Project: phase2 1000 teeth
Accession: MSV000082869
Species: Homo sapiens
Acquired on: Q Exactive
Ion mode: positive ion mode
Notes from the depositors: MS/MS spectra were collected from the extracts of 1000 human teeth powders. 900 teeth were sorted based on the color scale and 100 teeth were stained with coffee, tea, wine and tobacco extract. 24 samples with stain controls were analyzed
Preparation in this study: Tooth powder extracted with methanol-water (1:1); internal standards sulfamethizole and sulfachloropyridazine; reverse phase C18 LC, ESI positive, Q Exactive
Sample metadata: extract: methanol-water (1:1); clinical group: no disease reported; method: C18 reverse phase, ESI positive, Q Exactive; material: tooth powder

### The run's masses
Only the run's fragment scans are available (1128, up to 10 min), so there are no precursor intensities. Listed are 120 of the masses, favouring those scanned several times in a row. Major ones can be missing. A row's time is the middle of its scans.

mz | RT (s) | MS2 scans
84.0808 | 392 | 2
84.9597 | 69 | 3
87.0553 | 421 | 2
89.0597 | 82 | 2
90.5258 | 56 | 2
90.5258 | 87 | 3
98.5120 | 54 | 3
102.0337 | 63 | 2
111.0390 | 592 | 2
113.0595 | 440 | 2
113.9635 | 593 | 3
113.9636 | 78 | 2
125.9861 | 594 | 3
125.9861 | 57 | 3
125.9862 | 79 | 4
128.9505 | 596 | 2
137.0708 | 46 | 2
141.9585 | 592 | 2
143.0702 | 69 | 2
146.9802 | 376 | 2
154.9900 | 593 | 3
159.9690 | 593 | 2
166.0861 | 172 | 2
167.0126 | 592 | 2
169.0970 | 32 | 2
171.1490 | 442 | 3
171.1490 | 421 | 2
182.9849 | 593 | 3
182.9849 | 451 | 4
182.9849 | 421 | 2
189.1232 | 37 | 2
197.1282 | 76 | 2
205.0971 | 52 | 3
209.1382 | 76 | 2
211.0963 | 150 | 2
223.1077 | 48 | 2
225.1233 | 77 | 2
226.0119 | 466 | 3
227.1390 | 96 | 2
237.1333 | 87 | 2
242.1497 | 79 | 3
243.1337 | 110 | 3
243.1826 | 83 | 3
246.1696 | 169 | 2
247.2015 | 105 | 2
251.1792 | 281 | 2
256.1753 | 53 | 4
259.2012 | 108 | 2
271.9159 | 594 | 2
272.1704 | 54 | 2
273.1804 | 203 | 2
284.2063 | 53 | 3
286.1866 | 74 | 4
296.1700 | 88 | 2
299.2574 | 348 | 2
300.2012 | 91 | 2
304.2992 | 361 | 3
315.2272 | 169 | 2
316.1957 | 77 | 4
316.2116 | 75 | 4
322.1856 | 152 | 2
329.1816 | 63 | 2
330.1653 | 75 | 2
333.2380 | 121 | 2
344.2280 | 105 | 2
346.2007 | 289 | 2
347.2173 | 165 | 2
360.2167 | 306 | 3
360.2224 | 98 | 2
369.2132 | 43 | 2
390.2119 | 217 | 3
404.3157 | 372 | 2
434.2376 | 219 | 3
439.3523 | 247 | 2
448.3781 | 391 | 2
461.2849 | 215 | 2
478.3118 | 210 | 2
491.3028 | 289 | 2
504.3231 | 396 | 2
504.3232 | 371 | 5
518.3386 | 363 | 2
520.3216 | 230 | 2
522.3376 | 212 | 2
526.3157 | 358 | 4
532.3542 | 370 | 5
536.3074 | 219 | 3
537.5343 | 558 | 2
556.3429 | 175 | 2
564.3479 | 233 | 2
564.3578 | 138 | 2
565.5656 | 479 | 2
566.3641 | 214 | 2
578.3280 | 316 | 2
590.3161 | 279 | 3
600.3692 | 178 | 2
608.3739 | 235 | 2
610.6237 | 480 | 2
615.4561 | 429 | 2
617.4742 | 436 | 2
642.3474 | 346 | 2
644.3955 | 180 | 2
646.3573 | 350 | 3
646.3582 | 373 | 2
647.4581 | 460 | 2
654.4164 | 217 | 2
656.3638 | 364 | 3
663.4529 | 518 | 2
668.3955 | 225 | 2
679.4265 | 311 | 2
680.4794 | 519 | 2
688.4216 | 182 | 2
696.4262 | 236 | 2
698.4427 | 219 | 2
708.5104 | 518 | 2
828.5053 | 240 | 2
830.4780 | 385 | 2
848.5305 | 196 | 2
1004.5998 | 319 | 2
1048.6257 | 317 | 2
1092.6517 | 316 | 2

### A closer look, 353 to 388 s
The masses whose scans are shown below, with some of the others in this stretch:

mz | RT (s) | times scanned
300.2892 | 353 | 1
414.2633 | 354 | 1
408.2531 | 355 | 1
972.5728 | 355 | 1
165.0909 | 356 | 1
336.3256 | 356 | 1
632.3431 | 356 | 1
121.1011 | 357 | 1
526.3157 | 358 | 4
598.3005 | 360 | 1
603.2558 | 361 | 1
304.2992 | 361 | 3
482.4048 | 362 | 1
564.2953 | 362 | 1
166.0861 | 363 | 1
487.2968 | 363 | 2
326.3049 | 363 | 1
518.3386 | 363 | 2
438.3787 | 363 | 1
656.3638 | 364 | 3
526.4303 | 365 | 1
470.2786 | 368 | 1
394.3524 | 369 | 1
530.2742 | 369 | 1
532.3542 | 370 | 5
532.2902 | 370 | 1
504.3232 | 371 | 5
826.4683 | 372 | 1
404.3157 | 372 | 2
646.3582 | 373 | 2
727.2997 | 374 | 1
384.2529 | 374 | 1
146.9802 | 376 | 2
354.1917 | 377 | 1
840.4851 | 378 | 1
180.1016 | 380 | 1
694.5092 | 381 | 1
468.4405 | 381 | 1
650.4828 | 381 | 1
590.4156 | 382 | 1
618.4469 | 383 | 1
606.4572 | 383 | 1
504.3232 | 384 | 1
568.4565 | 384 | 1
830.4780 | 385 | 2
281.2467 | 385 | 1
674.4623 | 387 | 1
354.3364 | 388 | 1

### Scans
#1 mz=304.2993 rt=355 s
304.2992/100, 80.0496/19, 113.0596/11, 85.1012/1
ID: Cetylpyridinium, CCCCCCCCCCCCCCCC[n+]1ccccc1 or a close isomer (C21H38N, [M]+). Confidence 0.90. Class: Pyridines and derivatives.
Peak assignments: 80.0496 C5H6N+ | 304.2992 C21H38N+ precursor

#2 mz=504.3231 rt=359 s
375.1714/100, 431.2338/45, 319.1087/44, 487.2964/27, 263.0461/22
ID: [M+NH4]+ of C29H43O4P; best candidate, uncertain: CC(C)(C)c1cc2c(c(C(C)(C)C)c1)OP(=O)(O)Oc1c(cc(C(C)(C)C)cc1C(C)(C)C)C2. Confidence 0.63.
Peak assignments: 263.0461 C13H12O4P+ | 319.1087 C17H20O4P+ | 375.1714 C21H28O4P+ | 431.2338 C25H36O4P+ loss of C4H11N | 487.2964 C29H44O4P+ loss of NH3
Ranked candidates for C29H43O4P [M+NH4]+: CC(C)(C)c1cc2c(c(C(C)(C)C)c1)OP(=O)(O)Oc1c(cc(C(C)(C)C)cc1C(C)(C)C)C2: 63% | other: 37%

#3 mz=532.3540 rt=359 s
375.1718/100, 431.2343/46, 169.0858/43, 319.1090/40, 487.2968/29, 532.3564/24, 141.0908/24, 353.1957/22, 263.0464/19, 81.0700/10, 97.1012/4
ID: Ranked ion formulas (unconfirmed): C31H51NO4P+ 0.64. The first would be C31H50NO4P as [M+H]+. If C31H51NO4P+: fragment formulas: 487.2968 C29H44O4P+, 431.2343 C25H36O4P+, 375.1718 C21H28O4P+, 319.1090 C17H20O4P+, 263.0464 C13H12O4P+, 97.1012 C7H13+, 81.0700 C6H9+. Mass differences fit C2H7N to 487.2968.

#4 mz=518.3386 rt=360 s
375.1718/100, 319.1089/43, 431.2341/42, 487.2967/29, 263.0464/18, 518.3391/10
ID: Ranked ion formulas (unconfirmed): C30H49NO4P+ 0.42. Mass differences fit CH5N to 487.2967.

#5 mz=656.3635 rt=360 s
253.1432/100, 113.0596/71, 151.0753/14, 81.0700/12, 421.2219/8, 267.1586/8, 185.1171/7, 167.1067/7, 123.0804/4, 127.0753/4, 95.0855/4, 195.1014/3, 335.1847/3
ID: Ranked ion formulas (unconfirmed): C33H54NO12+ 0.85; C34H58NO7S2+ 0.09. The first would be C33H50O12 as [M+NH4]+. If C33H54NO12+: fragments: 421.2219 C23H33O7+, 267.1586 C15H23O4+, 253.1432 C14H21O4+, 185.1171 C10H17O3+, 167.1067 C10H15O2+, 151.0753 C9H11O2+, 127.0753 C7H11O2+, 123.0804 C8H11O+, 113.0596 C6H9O2+, 81.0700 C6H9+.

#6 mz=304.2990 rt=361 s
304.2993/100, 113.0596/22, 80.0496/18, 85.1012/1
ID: Ion formula C21H38N+; adduct and structure open.

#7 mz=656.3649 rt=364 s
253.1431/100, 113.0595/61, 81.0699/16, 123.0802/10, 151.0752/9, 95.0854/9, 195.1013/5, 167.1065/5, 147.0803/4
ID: Ranked ion formulas (unconfirmed): C33H54NO12+ 0.19. By mass alone: 123.0802 C8H11O+, 113.0595 C6H9O2+, 95.0854 C7H11+, 81.0699 C6H9+.

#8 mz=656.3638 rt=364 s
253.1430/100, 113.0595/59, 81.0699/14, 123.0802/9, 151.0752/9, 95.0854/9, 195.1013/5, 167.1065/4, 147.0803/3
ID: Ranked ion formulas (unconfirmed): C33H54NO12+ 0.73. The first would be C33H50O12 as [M+NH4]+. If C33H54NO12+: peaks explained: 253.1430 C14H21O4+, 195.1013 C11H15O3+, 167.1065 C10H15O2+, 151.0752 C9H11O2+, 123.0802 C8H11O+, 113.0595 C6H9O2+, 95.0854 C7H11+, 81.0699 C6H9+.

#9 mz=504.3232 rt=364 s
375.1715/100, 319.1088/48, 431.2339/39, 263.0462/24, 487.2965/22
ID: [M+NH4]+ of C29H43O4P; best candidate, uncertain: CC(C)(C)c1cc2c(c(C(C)(C)C)c1)OP(=O)(O)Oc1c(cc(C(C)(C)C)cc1C(C)(C)C)C2. Confidence 0.63.
Peak assignments: 263.0462 C13H12O4P+ | 319.1088 C17H20O4P+ | 375.1715 C21H28O4P+ | 431.2339 C25H36O4P+ loss of C4H11N | 487.2965 C29H44O4P+ loss of NH3
Ranked candidates for C29H43O4P [M+NH4]+: CC(C)(C)c1cc2c(c(C(C)(C)C)c1)OP(=O)(O)Oc1c(cc(C(C)(C)C)cc1C(C)(C)C)C2: 63% | other: 37%

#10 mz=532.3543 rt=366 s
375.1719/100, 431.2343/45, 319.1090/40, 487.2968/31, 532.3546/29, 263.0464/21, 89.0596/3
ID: Ranked ion formulas (unconfirmed): C31H51NO4P+ 0.83. The first would be C31H50NO4P as [M+H]+. If C31H51NO4P+: fragments: 487.2968 C29H44O4P+, 431.2343 C25H36O4P+, 375.1719 C21H28O4P+, 319.1090 C17H20O4P+, 263.0464 C13H12O4P+. Mass differences fit C2H7N to 487.2968.

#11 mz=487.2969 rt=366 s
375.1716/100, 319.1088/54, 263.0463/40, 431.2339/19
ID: [M+H]+ of C29H43O4P; best candidate, uncertain: CC(C)(C)c1cc2c(c(C(C)(C)C)c1)OP(=O)(O)Oc1c(cc(C(C)(C)C)cc1C(C)(C)C)C2. Confidence 0.54.
Peak assignments: 263.0463 C13H12O4P+ | 319.1088 C17H20O4P+ | 375.1716 C21H28O4P+ | 431.2339 C25H36O4P+ loss of C4H8
Ranked candidates for C29H43O4P [M+H]+: CC(C)(C)c1cc2c(c(C(C)(C)C)c1)OP(=O)(O)Oc1c(cc(C(C)(C)C)cc1C(C)(C)C)C2: 54% | CC(C)(C)c1ccc2c(C(C)(C)C)c1Cc1c(C(C)(C)C)ccc(c1C(C)(C)C)OP(=O)(O)O2: 4% | COP1(=O)Oc2c(cc(C(C)(C)C)cc2C(C)(C)C)-c2cc(C(C)(C)C)cc(C(C)(C)C)c2O1: 4% | CC(C)(C)c1cc2c(c(C(C)(C)C)c1)Cc1c(cc(C(C)(C)C)cc1C(C)(C)C)OP(=O)(O)O2: 4% | other: 34%

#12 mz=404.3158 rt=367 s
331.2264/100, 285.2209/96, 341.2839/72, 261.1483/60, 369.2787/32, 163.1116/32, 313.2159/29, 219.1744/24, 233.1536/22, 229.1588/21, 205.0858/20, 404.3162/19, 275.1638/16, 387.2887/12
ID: C25H42NO3+; most likely C25H38O3 as [M+NH4]+. No structure assigned. Confidence 0.92.
Peak assignments: 163.1116 C11H15O+ | 205.0858 C12H13O3+ | 219.1744 C15H23O+ | 229.1588 C16H21O+ | 233.1536 C15H21O2+ | 261.1483 C16H21O3+ | 275.1638 C17H23O3+ | 285.2209 C20H29O+ | 331.2264 C21H31O3+ loss of C4H11N | 341.2839 C24H37O+ loss of CH5NO2 | 369.2787 C25H37O2+ loss of H2O + NH3 | 387.2887 C25H39O3+ loss of NH3 | 404.3162 C25H42NO3+ precursor

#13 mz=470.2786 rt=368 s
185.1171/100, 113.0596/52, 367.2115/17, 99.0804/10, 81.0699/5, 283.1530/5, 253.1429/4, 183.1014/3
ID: Ranked ion formulas (unconfirmed): C21H46NO6P2+ 0.23. By mass alone: 113.0596 C6H9O2+, 99.0804 C6H11O+, 81.0699 C6H9+.

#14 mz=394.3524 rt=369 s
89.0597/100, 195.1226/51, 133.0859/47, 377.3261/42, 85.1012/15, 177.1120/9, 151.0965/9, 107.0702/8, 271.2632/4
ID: C21H48NO5+; most likely C21H44O5 as [M+NH4]+. No structure assigned. Confidence 0.95.
Peak assignments: 85.1012 C6H13+ | 107.0702 C4H11O3+ | 151.0965 C6H15O4+ | 195.1226 C8H19O5+ | 377.3261 C21H45O5+ loss of NH3
Ranked candidates for C21H44O5 [M+NH4]+: 2-[2-[2-(2-tridecoxyethoxy)ethoxy]ethoxy]ethanol, CCCCCCCCCCCCCOCCOCCOCCOCCO: 13% | 2-[2-[2-(2-tridecan-7-yloxyethoxy)ethoxy]ethoxy]ethanol, CCCCCCC(CCCCCC)OCCOCCOCCOCCO: 6% | CCCCCCCCCCCC(C)OCCOCCOCCOCCO (in silico): 4% | other: 77%

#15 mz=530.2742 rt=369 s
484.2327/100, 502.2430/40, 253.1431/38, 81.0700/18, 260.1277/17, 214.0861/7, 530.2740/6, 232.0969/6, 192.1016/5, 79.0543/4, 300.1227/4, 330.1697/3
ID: Ion formula probably C29H40NO8+. Confidence 0.54.
Peak assignments: 79.0543 C6H7+ | 81.0700 C6H9+ | 192.1016 C11H14NO2+ | 214.0861 C13H12NO2+ | 232.0969 C13H14NO3+ | 253.1431 C14H21O4+ | 260.1277 C15H18NO3+ | 300.1227 C17H18NO4+ | 484.2327 C27H34NO7+ loss of C2H6O | 502.2430 C27H36NO8+ loss of C2H4 | 530.2740 C29H40NO8+ precursor

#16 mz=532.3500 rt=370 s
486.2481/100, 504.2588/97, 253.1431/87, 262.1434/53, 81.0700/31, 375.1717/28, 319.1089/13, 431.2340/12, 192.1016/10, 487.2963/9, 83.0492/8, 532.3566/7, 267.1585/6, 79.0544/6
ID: Ion formula probably C24H54NO9S+. This scan alone may not settle the call.

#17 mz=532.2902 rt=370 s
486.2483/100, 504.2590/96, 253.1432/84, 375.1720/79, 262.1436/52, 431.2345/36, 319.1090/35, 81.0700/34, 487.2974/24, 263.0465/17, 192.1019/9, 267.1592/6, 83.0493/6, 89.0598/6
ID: Mass differences fit C2H4 to 504.2590, C2H6O to 486.2483. By mass alone: 89.0598 C4H9O2+, 83.0493 C5H7O+, 81.0700 C6H9+.

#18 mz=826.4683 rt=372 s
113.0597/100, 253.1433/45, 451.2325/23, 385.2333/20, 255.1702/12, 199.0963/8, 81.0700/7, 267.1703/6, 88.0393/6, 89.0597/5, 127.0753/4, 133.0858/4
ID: By mass alone: 113.0597 C6H9O2+, 88.0393 C3H6NO2+, 81.0700 C6H9+.

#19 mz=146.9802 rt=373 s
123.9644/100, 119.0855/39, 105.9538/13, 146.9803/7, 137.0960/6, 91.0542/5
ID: No confident match or formula.

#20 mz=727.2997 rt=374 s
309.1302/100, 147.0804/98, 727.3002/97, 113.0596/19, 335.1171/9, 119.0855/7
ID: Ranked ion formulas (unconfirmed): C36H47N4O10S+ 0.14. By mass alone: 119.0855 C9H11+, 113.0596 C6H9O2+.

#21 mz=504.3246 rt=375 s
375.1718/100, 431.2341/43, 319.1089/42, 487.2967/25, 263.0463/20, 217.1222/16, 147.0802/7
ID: [M+NH4]+ of C29H43O4P; best candidate, uncertain: CC(C)(C)c1cc2c(c(C(C)(C)C)c1)OP(=O)(O)Oc1c(cc(C(C)(C)C)cc1C(C)(C)C)C2. Confidence 0.63.
Peak assignments: 147.0802 C10H11O+ | 263.0463 C13H12O4P+ | 319.1089 C17H20O4P+ | 375.1718 C21H28O4P+ | 431.2341 C25H36O4P+ loss of C4H11N | 487.2967 C29H44O4P+ loss of NH3
Ranked candidates for C29H43O4P [M+NH4]+: CC(C)(C)c1cc2c(c(C(C)(C)C)c1)OP(=O)(O)Oc1c(cc(C(C)(C)C)cc1C(C)(C)C)C2: 63% | other: 37%

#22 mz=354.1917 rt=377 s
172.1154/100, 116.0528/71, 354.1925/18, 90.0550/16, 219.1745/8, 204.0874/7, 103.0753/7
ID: By mass alone: 103.0753 C5H11O2+, 90.0550 C3H8NO2+.

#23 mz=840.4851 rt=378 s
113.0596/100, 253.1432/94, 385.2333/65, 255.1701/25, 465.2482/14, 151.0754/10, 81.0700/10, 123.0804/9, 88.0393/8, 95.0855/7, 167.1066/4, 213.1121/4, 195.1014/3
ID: By mass alone: 123.0804 C8H11O+, 113.0596 C6H9O2+, 95.0855 C7H11+, 88.0393 C3H6NO2+, 81.0700 C6H9+.

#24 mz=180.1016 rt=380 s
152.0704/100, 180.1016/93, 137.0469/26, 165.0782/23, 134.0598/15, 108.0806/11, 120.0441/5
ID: [M+H]+ of C10H13NO2; best candidate, uncertain: ethyl 4-(methylamino)benzoate, CCOC(=O)c1ccc(NC)cc1. Confidence 0.54.
Peak assignments: 108.0806 C7H10N+ loss of C3H4O2 | 120.0441 C7H6NO+ loss of C3H8O | 134.0598 C8H8NO+ loss of C2H6O | 137.0469 C7H7NO2+• | 152.0704 C8H10NO2+ loss of C2H4 | 165.0782 C9H11NO2+• | 180.1016 C10H14NO2+ precursor
Ranked candidates for C10H13NO2 [M+H]+: ethyl 4-(methylamino)benzoate, CCOC(=O)c1ccc(NC)cc1: 54% | other: 46%

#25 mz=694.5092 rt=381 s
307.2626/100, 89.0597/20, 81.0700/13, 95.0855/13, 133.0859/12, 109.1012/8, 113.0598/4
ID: C36H72NO11+; most likely C36H68O11 as [M+NH4]+. No structure assigned. Confidence 0.93.
Peak assignments: 81.0700 C6H9+ | 89.0597 C4H9O2+ | 95.0855 C7H11+ | 109.1012 C8H13+ | 113.0598 C6H9O2+ | 133.0859 C6H13O3+ | 307.2626 C20H35O2+
Ranked candidates for C36H68O11 [M+NH4]+: CCCCCC=CCC=CCCCCCCCC(=O)OCCOCCOCCOCCOCCOCCOCCOCCOCCO (in silico): 22% | other: 78%

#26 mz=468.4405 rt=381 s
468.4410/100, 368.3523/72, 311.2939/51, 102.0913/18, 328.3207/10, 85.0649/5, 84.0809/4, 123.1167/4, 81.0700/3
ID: Likely CCCCCCCCCCCCCCCCCC(=O)OCCN1C(C)(C)CC(O)CC1(C)C or a close isomer (C29H57NO3, [M+H]+). Confidence 0.71.
Peak assignments: 84.0809 C5H10N+ | 85.0649 C5H9O+ | 102.0913 C5H12NO+ | 123.1167 C9H15+ | 311.2939 C20H39O2+ | 328.3207 C20H42NO2+ | 368.3523 C23H46NO2+ | 468.4410 C29H58NO3+ precursor

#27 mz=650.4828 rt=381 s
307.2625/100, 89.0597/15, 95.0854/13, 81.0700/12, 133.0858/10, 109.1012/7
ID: C34H68NO10+; most likely C34H64O10 as [M+NH4]+. No structure assigned. Confidence 0.94. Class: Fatty Acyls.
Peak assignments: 81.0700 C6H9+ | 95.0854 C7H11+ | 109.1012 C8H13+ | 307.2625 C20H35O2+
Ranked candidates for C34H64O10 [M+NH4]+: CCCCCC=CCC=CCCCCCCCC(=O)OCCOCCOCCOCCOCCOCCOCCOCCO (in silico): 19% | other: 81%

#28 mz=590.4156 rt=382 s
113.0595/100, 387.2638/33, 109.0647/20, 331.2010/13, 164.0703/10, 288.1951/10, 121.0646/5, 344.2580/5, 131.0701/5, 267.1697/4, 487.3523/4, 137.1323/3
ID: Ranked ion formulas (unconfirmed): C33H56N3O6+ 0.64. If C33H56N3O6+: assigned ions: 487.3523 C29H47N2O4+, 387.2638 C23H35N2O3+, 344.2580 C22H34NO2+, 331.2010 C19H27N2O3+, 288.1951 C18H26NO2+, 267.1697 C14H23N2O3+, 164.0703 C9H10NO2+, 131.0701 C6H11O3+, 121.0646 C8H9O+, 113.0595 C6H9O2+, 109.0647 C7H9O+.

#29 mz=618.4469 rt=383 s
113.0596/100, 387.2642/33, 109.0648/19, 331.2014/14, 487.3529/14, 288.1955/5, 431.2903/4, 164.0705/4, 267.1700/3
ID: Ranked ion formulas (unconfirmed): C35H60N3O6+ 0.43. By mass alone: 113.0596 C6H9O2+, 109.0648 C7H9O+.

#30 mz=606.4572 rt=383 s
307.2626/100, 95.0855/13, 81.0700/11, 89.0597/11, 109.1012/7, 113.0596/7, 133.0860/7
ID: C32H64NO9+; most likely C32H60O9 as [M+NH4]+. No structure assigned. Confidence 0.90.
Peak assignments: 81.0700 C6H9+ | 95.0855 C7H11+ | 109.1012 C8H13+ | 113.0596 C6H9O2+ | 307.2626 C20H35O2+
Ranked candidates for C32H60O9 [M+NH4]+: CCCCCC=CCC=CCCCCCCCC(=O)OCCOCCOCCOCCOCCOCCOCCO (in silico): 18% | other: 82%

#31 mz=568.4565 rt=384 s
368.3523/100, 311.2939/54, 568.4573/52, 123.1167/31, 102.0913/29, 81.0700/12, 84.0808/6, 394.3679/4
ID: Ion formula C33H62NO6+; adduct and structure open. Confidence 0.99.
Peak assignments: 81.0700 C6H9+ | 84.0808 C5H10N+ | 102.0913 C5H12NO+ | 123.1167 C9H15+ | 311.2939 C20H39O2+ | 368.3523 C23H46NO2+ | 394.3679 C25H48NO2+ | 568.4573 C33H62NO6+ precursor

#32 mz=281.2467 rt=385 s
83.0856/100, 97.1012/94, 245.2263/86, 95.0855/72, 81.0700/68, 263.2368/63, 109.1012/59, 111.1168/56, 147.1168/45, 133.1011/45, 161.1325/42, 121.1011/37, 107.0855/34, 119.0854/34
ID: Ion formula C18H33O2+; adduct and structure open. Confidence 1.00.
Peak assignments: 81.0700 C6H9+ | 83.0856 C6H11+ | 95.0855 C7H11+ | 97.1012 C7H13+ | 107.0855 C8H11+ | 109.1012 C8H13+ | 111.1168 C8H15+ | 119.0854 C9H11+ | 121.1011 C9H13+ | 133.1011 C10H13+ | 147.1168 C11H15+ | 245.2263 C18H29+ loss of 2 H2O | 263.2368 C18H31O+ loss of H2O

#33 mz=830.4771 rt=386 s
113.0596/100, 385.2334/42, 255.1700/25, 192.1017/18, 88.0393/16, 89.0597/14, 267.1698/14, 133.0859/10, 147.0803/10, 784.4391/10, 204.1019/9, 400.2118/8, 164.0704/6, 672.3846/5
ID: By mass alone: 133.0859 C6H13O3+, 113.0596 C6H9O2+, 89.0597 C4H9O2+, 88.0393 C3H6NO2+.

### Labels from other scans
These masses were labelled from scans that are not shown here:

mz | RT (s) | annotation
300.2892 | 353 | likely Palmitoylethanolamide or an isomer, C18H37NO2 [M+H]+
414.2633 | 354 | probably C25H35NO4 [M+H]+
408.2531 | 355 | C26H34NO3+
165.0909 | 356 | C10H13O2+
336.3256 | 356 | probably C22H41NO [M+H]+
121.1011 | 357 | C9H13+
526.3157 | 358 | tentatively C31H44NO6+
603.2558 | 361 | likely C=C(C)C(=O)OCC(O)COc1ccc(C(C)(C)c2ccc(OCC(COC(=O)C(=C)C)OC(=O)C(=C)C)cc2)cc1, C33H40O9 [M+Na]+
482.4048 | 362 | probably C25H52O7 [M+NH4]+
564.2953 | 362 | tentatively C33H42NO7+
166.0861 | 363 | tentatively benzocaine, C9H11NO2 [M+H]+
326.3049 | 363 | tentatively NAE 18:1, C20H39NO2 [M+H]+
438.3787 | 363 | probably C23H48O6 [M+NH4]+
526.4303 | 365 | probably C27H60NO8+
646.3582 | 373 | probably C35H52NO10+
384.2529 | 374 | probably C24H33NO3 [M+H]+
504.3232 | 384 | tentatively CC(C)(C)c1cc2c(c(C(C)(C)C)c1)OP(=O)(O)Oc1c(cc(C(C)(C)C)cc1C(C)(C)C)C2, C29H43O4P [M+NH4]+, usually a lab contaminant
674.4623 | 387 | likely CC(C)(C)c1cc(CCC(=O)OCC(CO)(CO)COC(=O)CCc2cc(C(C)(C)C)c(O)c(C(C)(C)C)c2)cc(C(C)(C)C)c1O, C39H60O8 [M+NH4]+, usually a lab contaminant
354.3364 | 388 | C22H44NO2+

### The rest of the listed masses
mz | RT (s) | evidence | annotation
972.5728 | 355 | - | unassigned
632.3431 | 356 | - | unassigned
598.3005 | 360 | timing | probably [M+NH4]+ of the molecule that gives 603.2558 (C33H40O9)
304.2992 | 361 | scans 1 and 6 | Cetylpyridinium or an isomer, C21H38N [M]+, usually a lab contaminant
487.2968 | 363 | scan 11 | tentatively CC(C)(C)c1cc2c(c(C(C)(C)C)c1)OP(=O)(O)Oc1c(cc(C(C)(C)C)cc1C(C)(C)C)C2, C29H43O4P [M+H]+, usually a lab contaminant
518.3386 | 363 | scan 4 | unassigned
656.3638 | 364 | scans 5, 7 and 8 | unassigned
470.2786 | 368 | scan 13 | unassigned
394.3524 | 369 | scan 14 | probably C21H44O5 [M+NH4]+
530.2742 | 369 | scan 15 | tentatively C29H40NO8+
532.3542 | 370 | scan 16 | tentatively C24H54NO9S+
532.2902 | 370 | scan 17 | unassigned
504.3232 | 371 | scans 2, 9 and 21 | tentatively CC(C)(C)c1cc2c(c(C(C)(C)C)c1)OP(=O)(O)Oc1c(cc(C(C)(C)C)cc1C(C)(C)C)C2, C29H43O4P [M+NH4]+, usually a lab contaminant
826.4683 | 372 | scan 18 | unassigned
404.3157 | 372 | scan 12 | probably C25H38O3 [M+NH4]+
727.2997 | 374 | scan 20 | unassigned
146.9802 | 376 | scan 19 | unassigned
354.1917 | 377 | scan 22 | unassigned
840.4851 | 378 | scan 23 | unassigned
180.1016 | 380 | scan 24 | tentatively ethyl 4-(methylamino)benzoate, C10H13NO2 [M+H]+
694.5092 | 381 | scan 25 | probably C36H68O11 [M+NH4]+
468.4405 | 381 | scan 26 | likely CCCCCCCCCCCCCCCCCC(=O)OCCN1C(C)(C)CC(O)CC1(C)C or an isomer, C29H57NO3 [M+H]+, usually a lab contaminant
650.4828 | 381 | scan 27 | probably C34H64O10 [M+NH4]+
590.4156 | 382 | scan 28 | unassigned
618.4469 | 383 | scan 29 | unassigned
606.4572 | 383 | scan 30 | probably C32H60O9 [M+NH4]+
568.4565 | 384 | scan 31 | C33H62NO6+
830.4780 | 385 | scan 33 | unassigned
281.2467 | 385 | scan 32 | C18H33O2+

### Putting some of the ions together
- At 361 s, 2 masses probably come from one molecule, likely C=C(C)C(=O)OCC(O)COc1ccc(C(C)(C)c2ccc(OCC(COC(=O)C(=C)C)OC(=O)C(=C)C)cc2)cc1 (C33H40O9): 603.2558 [M+Na]+ and 598.3005 [M+NH4]+.